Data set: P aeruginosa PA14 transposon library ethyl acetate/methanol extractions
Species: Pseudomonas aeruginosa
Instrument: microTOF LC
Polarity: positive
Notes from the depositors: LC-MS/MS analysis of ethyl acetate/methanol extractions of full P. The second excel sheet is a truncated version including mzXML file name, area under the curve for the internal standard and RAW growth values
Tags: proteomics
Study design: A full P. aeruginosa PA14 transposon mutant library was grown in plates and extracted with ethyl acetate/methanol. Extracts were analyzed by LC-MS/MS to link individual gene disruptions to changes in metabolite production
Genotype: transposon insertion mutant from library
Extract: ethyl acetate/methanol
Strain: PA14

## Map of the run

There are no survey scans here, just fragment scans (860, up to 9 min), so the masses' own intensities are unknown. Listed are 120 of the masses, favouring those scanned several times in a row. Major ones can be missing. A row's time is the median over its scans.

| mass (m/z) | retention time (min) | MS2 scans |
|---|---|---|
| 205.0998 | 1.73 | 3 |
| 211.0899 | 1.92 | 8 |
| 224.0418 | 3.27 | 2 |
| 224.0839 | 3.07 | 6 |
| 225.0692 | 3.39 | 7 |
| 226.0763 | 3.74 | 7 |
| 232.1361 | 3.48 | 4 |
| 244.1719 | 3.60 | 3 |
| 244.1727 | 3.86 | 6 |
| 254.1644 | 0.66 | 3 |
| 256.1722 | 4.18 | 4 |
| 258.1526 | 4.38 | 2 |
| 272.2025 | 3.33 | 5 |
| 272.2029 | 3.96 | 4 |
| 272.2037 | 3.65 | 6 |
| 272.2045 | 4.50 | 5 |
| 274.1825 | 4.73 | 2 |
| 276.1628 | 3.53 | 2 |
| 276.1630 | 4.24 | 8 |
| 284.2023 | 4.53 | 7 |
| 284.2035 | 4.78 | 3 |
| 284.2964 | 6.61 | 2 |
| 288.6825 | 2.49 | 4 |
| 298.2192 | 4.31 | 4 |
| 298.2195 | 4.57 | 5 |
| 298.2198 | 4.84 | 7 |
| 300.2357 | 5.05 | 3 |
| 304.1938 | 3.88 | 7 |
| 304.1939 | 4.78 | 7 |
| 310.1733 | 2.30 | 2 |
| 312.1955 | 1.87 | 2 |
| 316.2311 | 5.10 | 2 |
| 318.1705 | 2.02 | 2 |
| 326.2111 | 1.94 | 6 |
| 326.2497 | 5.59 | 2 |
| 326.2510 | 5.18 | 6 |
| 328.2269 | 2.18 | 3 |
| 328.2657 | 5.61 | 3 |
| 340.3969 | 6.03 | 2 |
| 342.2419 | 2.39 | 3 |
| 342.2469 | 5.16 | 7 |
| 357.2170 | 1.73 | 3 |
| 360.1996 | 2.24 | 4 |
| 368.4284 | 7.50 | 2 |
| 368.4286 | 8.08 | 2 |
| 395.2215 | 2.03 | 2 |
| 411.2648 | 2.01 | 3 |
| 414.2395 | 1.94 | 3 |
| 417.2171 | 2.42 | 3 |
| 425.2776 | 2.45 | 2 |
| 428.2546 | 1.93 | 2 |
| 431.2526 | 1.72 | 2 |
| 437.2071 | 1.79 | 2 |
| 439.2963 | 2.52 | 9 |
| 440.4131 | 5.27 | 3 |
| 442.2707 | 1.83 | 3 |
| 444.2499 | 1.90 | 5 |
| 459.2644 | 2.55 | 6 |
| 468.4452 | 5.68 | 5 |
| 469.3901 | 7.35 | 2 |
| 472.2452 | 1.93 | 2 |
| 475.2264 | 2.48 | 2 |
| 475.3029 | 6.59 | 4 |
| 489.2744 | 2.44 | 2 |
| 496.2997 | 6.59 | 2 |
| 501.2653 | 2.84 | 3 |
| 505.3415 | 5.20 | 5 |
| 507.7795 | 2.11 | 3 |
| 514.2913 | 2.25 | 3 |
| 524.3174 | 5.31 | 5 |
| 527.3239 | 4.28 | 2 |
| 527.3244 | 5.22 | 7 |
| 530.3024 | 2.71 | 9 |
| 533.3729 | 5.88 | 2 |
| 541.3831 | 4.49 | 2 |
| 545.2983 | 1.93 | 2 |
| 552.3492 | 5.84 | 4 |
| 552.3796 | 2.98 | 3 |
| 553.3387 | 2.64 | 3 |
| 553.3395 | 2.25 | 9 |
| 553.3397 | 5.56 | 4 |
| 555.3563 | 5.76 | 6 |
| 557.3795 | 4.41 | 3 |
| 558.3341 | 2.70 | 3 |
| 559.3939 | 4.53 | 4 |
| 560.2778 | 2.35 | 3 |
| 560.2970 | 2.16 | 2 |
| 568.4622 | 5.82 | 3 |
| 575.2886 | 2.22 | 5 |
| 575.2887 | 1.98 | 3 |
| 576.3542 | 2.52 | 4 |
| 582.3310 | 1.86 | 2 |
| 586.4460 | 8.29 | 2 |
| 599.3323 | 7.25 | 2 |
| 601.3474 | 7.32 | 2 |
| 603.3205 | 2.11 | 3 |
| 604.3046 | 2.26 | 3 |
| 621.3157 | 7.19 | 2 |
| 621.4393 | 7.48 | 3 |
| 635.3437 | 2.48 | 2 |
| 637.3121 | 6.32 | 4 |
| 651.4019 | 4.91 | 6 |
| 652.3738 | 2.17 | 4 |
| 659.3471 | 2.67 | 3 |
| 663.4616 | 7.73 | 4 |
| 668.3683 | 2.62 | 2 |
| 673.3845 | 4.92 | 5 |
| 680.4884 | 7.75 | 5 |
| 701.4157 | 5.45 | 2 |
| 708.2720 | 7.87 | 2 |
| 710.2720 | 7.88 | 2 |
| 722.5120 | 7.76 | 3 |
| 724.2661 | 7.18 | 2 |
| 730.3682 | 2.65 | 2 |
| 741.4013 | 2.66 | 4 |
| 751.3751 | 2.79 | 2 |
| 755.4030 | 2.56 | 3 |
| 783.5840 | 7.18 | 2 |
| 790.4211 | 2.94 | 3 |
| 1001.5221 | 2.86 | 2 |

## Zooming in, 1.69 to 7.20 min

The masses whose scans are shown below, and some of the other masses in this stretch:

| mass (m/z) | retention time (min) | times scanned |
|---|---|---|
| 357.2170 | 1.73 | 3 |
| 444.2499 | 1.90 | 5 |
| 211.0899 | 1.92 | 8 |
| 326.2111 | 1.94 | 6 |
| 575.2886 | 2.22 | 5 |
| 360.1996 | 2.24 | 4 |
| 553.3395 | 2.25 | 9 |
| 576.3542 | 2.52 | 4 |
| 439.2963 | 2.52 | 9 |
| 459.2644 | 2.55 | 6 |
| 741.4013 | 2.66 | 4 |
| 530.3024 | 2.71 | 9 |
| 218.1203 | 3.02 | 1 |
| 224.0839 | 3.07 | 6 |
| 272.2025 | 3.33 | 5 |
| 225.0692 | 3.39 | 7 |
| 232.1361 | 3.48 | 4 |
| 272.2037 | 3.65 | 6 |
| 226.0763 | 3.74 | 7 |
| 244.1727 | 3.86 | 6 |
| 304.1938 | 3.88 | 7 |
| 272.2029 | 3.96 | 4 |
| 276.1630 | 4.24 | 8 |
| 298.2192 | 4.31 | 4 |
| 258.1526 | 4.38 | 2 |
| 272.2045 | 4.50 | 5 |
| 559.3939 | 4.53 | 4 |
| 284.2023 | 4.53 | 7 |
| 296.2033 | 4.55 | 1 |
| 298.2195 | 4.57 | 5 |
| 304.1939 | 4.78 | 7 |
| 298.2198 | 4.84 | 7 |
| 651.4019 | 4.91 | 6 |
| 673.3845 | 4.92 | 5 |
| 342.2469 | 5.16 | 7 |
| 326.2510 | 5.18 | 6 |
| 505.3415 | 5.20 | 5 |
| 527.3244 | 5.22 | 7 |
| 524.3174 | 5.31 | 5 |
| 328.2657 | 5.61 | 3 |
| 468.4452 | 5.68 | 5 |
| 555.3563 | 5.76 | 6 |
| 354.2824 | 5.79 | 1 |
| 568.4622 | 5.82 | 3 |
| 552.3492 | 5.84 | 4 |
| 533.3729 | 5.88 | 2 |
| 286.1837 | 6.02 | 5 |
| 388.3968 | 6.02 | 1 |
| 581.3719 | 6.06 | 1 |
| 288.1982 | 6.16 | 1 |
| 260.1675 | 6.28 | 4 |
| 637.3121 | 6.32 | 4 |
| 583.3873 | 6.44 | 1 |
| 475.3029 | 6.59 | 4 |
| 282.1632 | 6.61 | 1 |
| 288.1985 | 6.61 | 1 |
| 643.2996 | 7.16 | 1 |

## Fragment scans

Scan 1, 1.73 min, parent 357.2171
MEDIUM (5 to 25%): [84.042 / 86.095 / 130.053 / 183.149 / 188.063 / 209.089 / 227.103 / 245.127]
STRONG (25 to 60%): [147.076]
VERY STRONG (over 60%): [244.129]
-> Likely formula C16H28N4O5 ([M+H]+, ion C16H29N4O5+). (p = 0.94).
Structure candidates for C16H28N4O5 [M+H]+, most likely first:
Ile-Pro-Gln, CCC(C)C(N)C(=O)N1CCCC1C(=O)NC(CCC(N)=O)C(=O)O, p=12%
Leu-Pro-Gln, CC(C)CC(N)C(=O)N1CCCC1C(=O)NC(CCC(N)=O)C(=O)O, p=8%
not listed, p=80%
Annotated peaks:
86.095: C5H12N+
147.076: C5H11N2O3+
183.149: C10H19N2O+
209.089: C5H13N4O5+
227.103: C10H15N2O4+
244.129: C10H18N3O4+

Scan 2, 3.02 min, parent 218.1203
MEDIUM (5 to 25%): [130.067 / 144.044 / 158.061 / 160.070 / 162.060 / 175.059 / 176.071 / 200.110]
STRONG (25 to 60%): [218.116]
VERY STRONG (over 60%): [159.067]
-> Likely formula C13H15NO2 ([M+H]+, ion C13H16NO2+). (p = 0.96). Likely class: Quinolines and derivatives.
Structure candidates for C13H15NO2 [M+H]+, most likely first:
2-butyl-1-hydroxyquinolin-4-one, CCCCc1cc(=O)c2ccccc2n1O, p=15%
CC(C)Cc1cc(=O)c2ccccc2n1O (in silico), p=6%
not listed, p=79%
Annotated peaks:
130.067: C9H8N+ (C4H8O2 lost)
144.044: C9H6NO+ (C4H10O lost)
158.061: C10H8NO+ (C3H8O lost)
176.071: C10H10NO2+ (C3H6 lost)
218.116: C13H16NO2+ (precursor)

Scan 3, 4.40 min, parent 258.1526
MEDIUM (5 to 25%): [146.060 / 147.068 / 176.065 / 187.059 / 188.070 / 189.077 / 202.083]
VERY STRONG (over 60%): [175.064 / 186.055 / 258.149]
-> Likely formula C16H19NO2 ([M+H]+, ion C16H20NO2+). (p = 0.92). Likely class: Quinolines and derivatives.
Structure candidates for C16H19NO2 [M+H]+, most likely first:
CCCCCC=Cc1[nH]c2ccccc2c(=O)c1O (in silico), p=11%
3-[(E)-hept-2-enyl]-1-hydroxyquinolin-4-one, CCCCC=CCc1cn(O)c2ccccc2c1=O, p=10%
not listed, p=79%
Annotated peaks:
146.060: C9H8NO+
186.055: C11H8NO2+ (C5H12 lost)
188.070: C11H10NO2+ (C5H10 lost)
258.149: C16H20NO2+ (precursor)

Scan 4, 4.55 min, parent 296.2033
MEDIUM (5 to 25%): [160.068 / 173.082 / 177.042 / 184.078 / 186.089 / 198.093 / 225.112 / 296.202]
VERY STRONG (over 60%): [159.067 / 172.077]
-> The ion is C20H26NO+. (p = 0.99).
Annotated peaks:
172.077: C11H10NO+
184.078: C12H10NO+
198.093: C13H12NO+ (C7H14 lost)
296.202: C20H26NO+ (precursor)

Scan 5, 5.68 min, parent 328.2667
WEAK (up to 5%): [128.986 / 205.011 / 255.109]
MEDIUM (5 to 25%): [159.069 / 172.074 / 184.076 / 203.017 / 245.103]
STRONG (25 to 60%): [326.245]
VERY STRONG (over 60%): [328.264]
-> Best ion formula, uncertain: C22H34NO+. This scan alone may not settle the call.

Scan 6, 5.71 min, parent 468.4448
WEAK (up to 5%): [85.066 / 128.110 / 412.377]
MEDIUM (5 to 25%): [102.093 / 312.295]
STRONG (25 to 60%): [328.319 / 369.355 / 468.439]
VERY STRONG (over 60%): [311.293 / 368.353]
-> Tentatively CCCCCCCCCCCCCCCCCC(=O)OCCN1C(C)(C)CC(O)CC1(C)C or a related isomer (C29H57NO3, [M+H]+). (p = 0.66).
Annotated peaks:
102.093: C5H12NO+
311.293: C20H39O2+
328.319: C20H42NO2+
368.353: C23H46NO2+
412.377: C25H50NO3+ (C4H8 lost)
468.439: C29H58NO3+ (precursor)

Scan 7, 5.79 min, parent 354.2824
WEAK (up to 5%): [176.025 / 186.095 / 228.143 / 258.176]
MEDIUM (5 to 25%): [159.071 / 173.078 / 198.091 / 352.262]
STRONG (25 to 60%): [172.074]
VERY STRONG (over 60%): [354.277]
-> Best ion formula, uncertain: C24H36NO+. This scan alone may not settle the call.

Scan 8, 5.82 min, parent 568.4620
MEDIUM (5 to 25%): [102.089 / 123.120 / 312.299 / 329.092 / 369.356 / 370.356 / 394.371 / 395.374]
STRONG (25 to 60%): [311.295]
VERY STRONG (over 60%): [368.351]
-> Likely formula C33H61NO6 ([M+H]+, ion C33H62NO6+). (p = 0.84).
Structure candidates for C33H61NO6 [M+H]+, most likely first:
CCCCCCCCCCCCCCCCCC(=O)OCCN1C(C)(C)CC(OC(=O)CCC(=O)O)CC1(C)C (in silico), p=22%
not listed, p=78%
Annotated peaks:
311.295: C20H39O2+
368.351: C23H46NO2+
394.371: C25H48NO2+

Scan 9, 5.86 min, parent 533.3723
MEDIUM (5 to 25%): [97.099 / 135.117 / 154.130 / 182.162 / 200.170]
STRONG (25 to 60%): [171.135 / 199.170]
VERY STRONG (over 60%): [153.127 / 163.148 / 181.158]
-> Tentatively CCCCCCCCCC(CC(=O)OC(CCCCCCC)CC(=O)O)OC1OC(C)C(O)C(O)C1O or a related isomer (C28H52O9, [M+H]+). (p = 0.52). Likely class: Fatty Acyls.
Structure candidates for C28H52O9 [M+H]+, most likely first:
CCCCCCCCCC(CC(=O)OC(CCCCCCC)CC(=O)O)OC1OC(C)C(O)C(O)C1O, p=26%
CCCCCCCCCC(CC(=O)O)OC(=O)CC(CCCCCCC)OC1OC(C)C(O)C(O)C1O, p=18%
not listed, p=56%
Annotated peaks:
135.117: C10H15+
153.127: C10H17O+
163.148: C12H19+
181.158: C12H21O+
199.170: C12H23O2+

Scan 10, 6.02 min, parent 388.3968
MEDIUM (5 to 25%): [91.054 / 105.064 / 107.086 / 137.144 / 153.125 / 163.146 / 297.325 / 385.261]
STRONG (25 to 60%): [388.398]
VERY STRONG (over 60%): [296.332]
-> Tentatively N-Benzyldimethylstearyl ammonium, CCCCCCCCCCCCCCCCCC[N+](C)(C)Cc1ccccc1 or a related isomer (C27H50N, [M]+). (p = 0.67).
Annotated peaks:
91.054: C7H7+
107.086: C8H11+
296.332: C20H42N+ (C7H8 lost)
388.398: C27H50N+ (precursor)

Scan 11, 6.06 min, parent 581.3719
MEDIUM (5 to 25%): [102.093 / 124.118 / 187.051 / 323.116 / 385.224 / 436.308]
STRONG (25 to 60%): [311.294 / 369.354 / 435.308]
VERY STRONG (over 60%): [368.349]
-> Likely formula C30H54O9 ([M+Na]+, ion C30H54NaO9+). This scan alone may not settle the call. (p = 0.83).
Structure candidates for C30H54O9 [M+Na]+, most likely first:
CCCCCCCC=CC(CC(=O)O)OC(=O)CC(CCCCCCCCC)OC1OC(C)C(O)C(O)C1O (in silico), p=11%
CCCCCCC=CCCCC(CC(=O)OC(CCCCCCC)CC(=O)O)OC1OC(C)C(O)C(O)C1O, p=4%
not listed, p=85%
Annotated peaks:
311.294: C20H39O2+
385.224: C20H33O7+
435.308: C24H44NaO5+

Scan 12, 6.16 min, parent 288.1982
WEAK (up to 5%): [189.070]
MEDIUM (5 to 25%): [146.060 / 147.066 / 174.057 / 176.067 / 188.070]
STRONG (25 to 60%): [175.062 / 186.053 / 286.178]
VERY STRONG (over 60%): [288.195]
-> The ion is C18H26NO2+.

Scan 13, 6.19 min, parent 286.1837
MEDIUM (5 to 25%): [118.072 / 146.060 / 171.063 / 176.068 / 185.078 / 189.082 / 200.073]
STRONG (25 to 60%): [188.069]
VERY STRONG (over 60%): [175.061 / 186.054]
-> Best ion formula, uncertain: C18H24NO2+. This scan alone may not settle the call. (p = 0.74).
Structure candidates for C18H23NO2 [M+H]+, most likely first:
1-hydroxy-2-(non-1-en-1-yl)quinolin-4-one, CCCCCCCC=Cc1cc(=O)c2ccccc2n1O, p=20%
CCCCCCCC=Cc1[nH]c2ccccc2c(=O)c1O (in silico), p=7%
not listed, p=73%
Annotated peaks:
146.060: C9H8NO+
186.054: C11H8NO2+
188.069: C11H10NO2+ (C7H14 lost)
200.073: C12H10NO2+ (C6H14 lost)

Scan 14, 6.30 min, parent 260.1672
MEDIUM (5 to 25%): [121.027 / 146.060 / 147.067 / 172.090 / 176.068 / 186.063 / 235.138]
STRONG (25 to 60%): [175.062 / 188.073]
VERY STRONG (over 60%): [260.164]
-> Tentatively 2-heptyl-3-hydroxy-4(1H)-Quinolone, CCCCCCCc1nc2ccccc2c(O)c1O (C16H21NO2, [M+H]+).

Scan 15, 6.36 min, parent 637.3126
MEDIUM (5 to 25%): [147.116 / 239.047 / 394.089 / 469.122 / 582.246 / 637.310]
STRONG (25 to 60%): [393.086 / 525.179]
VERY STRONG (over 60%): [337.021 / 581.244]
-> Best ion formula, uncertain: C33H51O8P2+. (p = 0.58).
Structure candidates for C33H50O8P2 [M+H]+, most likely first:
CC(C)(C)c1ccc(OP2(=O)OCC3(CO2)COP(=O)(Oc2ccc(C(C)(C)C)cc2C(C)(C)C)OC3)c(C(C)(C)C)c1, p=47%
not listed, p=53%
Annotated peaks:
147.116: C11H15+
393.086: C15H23O8P2+
469.122: C21H27O8P2+
525.179: C25H35O8P2+
581.244: C29H43O8P2+ (C4H8 lost)
637.310: C33H51O8P2+ (precursor)

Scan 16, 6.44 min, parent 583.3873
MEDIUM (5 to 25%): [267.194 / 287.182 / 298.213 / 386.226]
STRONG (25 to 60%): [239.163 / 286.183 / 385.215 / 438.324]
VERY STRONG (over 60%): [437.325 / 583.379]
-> Best ion formula, uncertain: C30H56NaO9+. This scan alone may not settle the call. (p = 0.66).
Structure candidates for C30H56O9 [M+Na]+, most likely first:
CCCCCCCCCC(CC(=O)O)OC(=O)CC(CCCCCCCCC)OC1OC(C)C(O)C(O)C1O, p=31%
not listed, p=69%
Annotated peaks:
385.215: C18H34NaO7+
583.379: C30H56NaO9+ (precursor)

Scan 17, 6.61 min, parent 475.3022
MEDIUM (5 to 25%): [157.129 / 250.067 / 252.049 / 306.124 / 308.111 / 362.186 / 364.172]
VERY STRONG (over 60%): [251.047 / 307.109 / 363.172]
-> Tentatively bis(2,4-ditert-butylphenyl) hydrogen phosphate, CC(C)(C)c1ccc(OP(=O)(O)Oc2ccc(C(C)(C)C)cc2C(C)(C)C)c(C(C)(C)C)c1 (C28H43O4P, [M+H]+). (p = 0.69).
Structure candidates for C28H43O4P [M+H]+, most likely first:
bis(2,4-ditert-butylphenyl) hydrogen phosphate, CC(C)(C)c1ccc(OP(=O)(O)Oc2ccc(C(C)(C)C)cc2C(C)(C)C)c(C(C)(C)C)c1, p=69%
not listed, p=31%
Annotated peaks:
307.109: C16H20O4P+
363.172: C20H28O4P+

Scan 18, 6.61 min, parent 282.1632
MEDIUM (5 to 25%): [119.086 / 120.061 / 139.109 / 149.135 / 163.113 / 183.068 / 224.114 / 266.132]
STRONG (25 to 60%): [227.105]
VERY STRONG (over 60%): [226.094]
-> Best ion formula, uncertain: C17H20N3O+. This scan alone may not settle the call. Some main peaks are unassigned, so the spectrum may be mixed.

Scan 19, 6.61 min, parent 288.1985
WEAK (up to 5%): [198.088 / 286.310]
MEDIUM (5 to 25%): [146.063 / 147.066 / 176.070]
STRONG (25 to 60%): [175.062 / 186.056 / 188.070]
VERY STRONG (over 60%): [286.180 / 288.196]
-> Likely calcium adduct ion: CaC17H30N+. (p = 0.56)

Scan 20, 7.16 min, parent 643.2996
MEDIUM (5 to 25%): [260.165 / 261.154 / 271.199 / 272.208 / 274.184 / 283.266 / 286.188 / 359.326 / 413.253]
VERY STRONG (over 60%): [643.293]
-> Likely formula C33H50O7P2 ([M+Na]+, ion C33H50NaO7P2+). Another ion of the same compound would help confirm this. (p = 0.90).
Annotated peaks:
283.266: C18H35O2+
359.326: C23H44NaO+
643.293: C33H50NaO7P2+ (precursor)

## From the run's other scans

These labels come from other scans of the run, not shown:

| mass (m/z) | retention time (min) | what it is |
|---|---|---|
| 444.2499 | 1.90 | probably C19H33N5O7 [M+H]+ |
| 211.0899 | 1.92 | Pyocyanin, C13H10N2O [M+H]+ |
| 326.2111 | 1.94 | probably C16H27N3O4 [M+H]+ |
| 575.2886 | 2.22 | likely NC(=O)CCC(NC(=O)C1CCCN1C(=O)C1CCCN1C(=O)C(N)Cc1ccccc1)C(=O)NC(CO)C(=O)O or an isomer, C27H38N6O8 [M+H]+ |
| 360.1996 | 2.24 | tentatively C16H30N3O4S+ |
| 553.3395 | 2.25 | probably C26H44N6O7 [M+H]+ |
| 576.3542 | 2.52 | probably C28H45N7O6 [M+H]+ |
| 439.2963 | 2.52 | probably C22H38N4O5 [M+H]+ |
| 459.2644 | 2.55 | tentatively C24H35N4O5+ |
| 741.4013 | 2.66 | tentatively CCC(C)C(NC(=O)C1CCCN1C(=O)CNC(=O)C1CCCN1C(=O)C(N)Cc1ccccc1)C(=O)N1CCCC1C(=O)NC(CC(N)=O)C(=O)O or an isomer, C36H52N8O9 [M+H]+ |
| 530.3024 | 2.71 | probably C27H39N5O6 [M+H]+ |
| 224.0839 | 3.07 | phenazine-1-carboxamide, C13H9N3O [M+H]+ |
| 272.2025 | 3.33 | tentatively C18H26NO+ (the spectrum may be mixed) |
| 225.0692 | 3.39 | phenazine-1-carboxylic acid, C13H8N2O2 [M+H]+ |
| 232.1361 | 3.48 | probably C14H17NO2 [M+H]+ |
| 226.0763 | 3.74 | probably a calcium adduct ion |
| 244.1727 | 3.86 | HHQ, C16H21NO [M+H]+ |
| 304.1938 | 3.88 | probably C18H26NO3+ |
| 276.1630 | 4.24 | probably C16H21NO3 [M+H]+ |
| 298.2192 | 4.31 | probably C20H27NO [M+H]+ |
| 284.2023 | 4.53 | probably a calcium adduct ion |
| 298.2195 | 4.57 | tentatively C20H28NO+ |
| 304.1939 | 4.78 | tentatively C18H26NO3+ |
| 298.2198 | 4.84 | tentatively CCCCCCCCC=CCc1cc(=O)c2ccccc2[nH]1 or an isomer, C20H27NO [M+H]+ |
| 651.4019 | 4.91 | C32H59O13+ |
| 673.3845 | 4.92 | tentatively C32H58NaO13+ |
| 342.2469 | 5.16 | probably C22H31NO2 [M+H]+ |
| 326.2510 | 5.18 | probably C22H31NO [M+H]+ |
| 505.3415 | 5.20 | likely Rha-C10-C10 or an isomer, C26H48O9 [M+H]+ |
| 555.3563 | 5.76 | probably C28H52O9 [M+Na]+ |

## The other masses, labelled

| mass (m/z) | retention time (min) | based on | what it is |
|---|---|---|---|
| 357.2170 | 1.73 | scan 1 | probably C16H28N4O5 [M+H]+ |
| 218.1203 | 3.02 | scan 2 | probably C13H15NO2 [M+H]+ |
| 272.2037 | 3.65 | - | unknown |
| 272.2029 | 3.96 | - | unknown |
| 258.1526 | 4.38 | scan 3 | probably C16H19NO2 [M+H]+ |
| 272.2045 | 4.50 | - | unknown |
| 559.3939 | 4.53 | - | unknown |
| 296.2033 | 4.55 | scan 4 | C20H26NO+ |
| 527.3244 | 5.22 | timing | probably [M+Na]+ of the molecule that gives 505.3415 (likely Rha-C10-C10 or an isomer) |
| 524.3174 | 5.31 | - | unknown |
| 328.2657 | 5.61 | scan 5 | tentatively C22H34NO+ |
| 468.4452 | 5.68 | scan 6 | tentatively CCCCCCCCCCCCCCCCCC(=O)OCCN1C(C)(C)CC(O)CC1(C)C or an isomer, C29H57NO3 [M+H]+, usually a lab contaminant |
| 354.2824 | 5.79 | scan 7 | tentatively C24H36NO+ |
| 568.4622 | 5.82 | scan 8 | probably C33H61NO6 [M+H]+ |
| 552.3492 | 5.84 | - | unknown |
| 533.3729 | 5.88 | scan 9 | tentatively CCCCCCCCCC(CC(=O)OC(CCCCCCC)CC(=O)O)OC1OC(C)C(O)C(O)C1O or an isomer, C28H52O9 [M+H]+ |
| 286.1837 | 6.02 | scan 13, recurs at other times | tentatively C18H24NO2+ (perhaps background, or a peak's tail) |
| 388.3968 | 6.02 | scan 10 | tentatively N-Benzyldimethylstearyl ammonium or an isomer, C27H50N [M]+, usually a lab contaminant |
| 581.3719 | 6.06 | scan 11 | probably C30H54O9 [M+Na]+ |
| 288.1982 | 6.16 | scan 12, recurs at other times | probably C18H26NO2+ (perhaps background, or a peak's tail) |
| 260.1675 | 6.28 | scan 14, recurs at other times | tentatively 2-heptyl-3-hydroxy-4(1H)-Quinolone, C16H21NO2 [M+H]+ (perhaps background, or a peak's tail) |
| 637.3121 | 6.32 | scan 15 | tentatively C33H51O8P2+ |
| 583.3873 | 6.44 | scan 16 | tentatively C30H56NaO9+ |
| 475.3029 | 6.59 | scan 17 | tentatively bis(2,4-ditert-butylphenyl) hydrogen phosphate, C28H43O4P [M+H]+, usually a lab contaminant |
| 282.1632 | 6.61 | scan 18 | tentatively C17H20N3O+ (the spectrum may be mixed) |
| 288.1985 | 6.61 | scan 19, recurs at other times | probably a calcium adduct ion (perhaps background, or a peak's tail) |
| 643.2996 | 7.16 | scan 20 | probably C33H50O7P2 [M+Na]+ |

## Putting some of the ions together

- At 5.20 min, 2 masses probably come from one molecule, likely Rha-C10-C10 or an isomer (C26H48O9): 505.3415 [M+H]+ and 527.3244 [M+Na]+.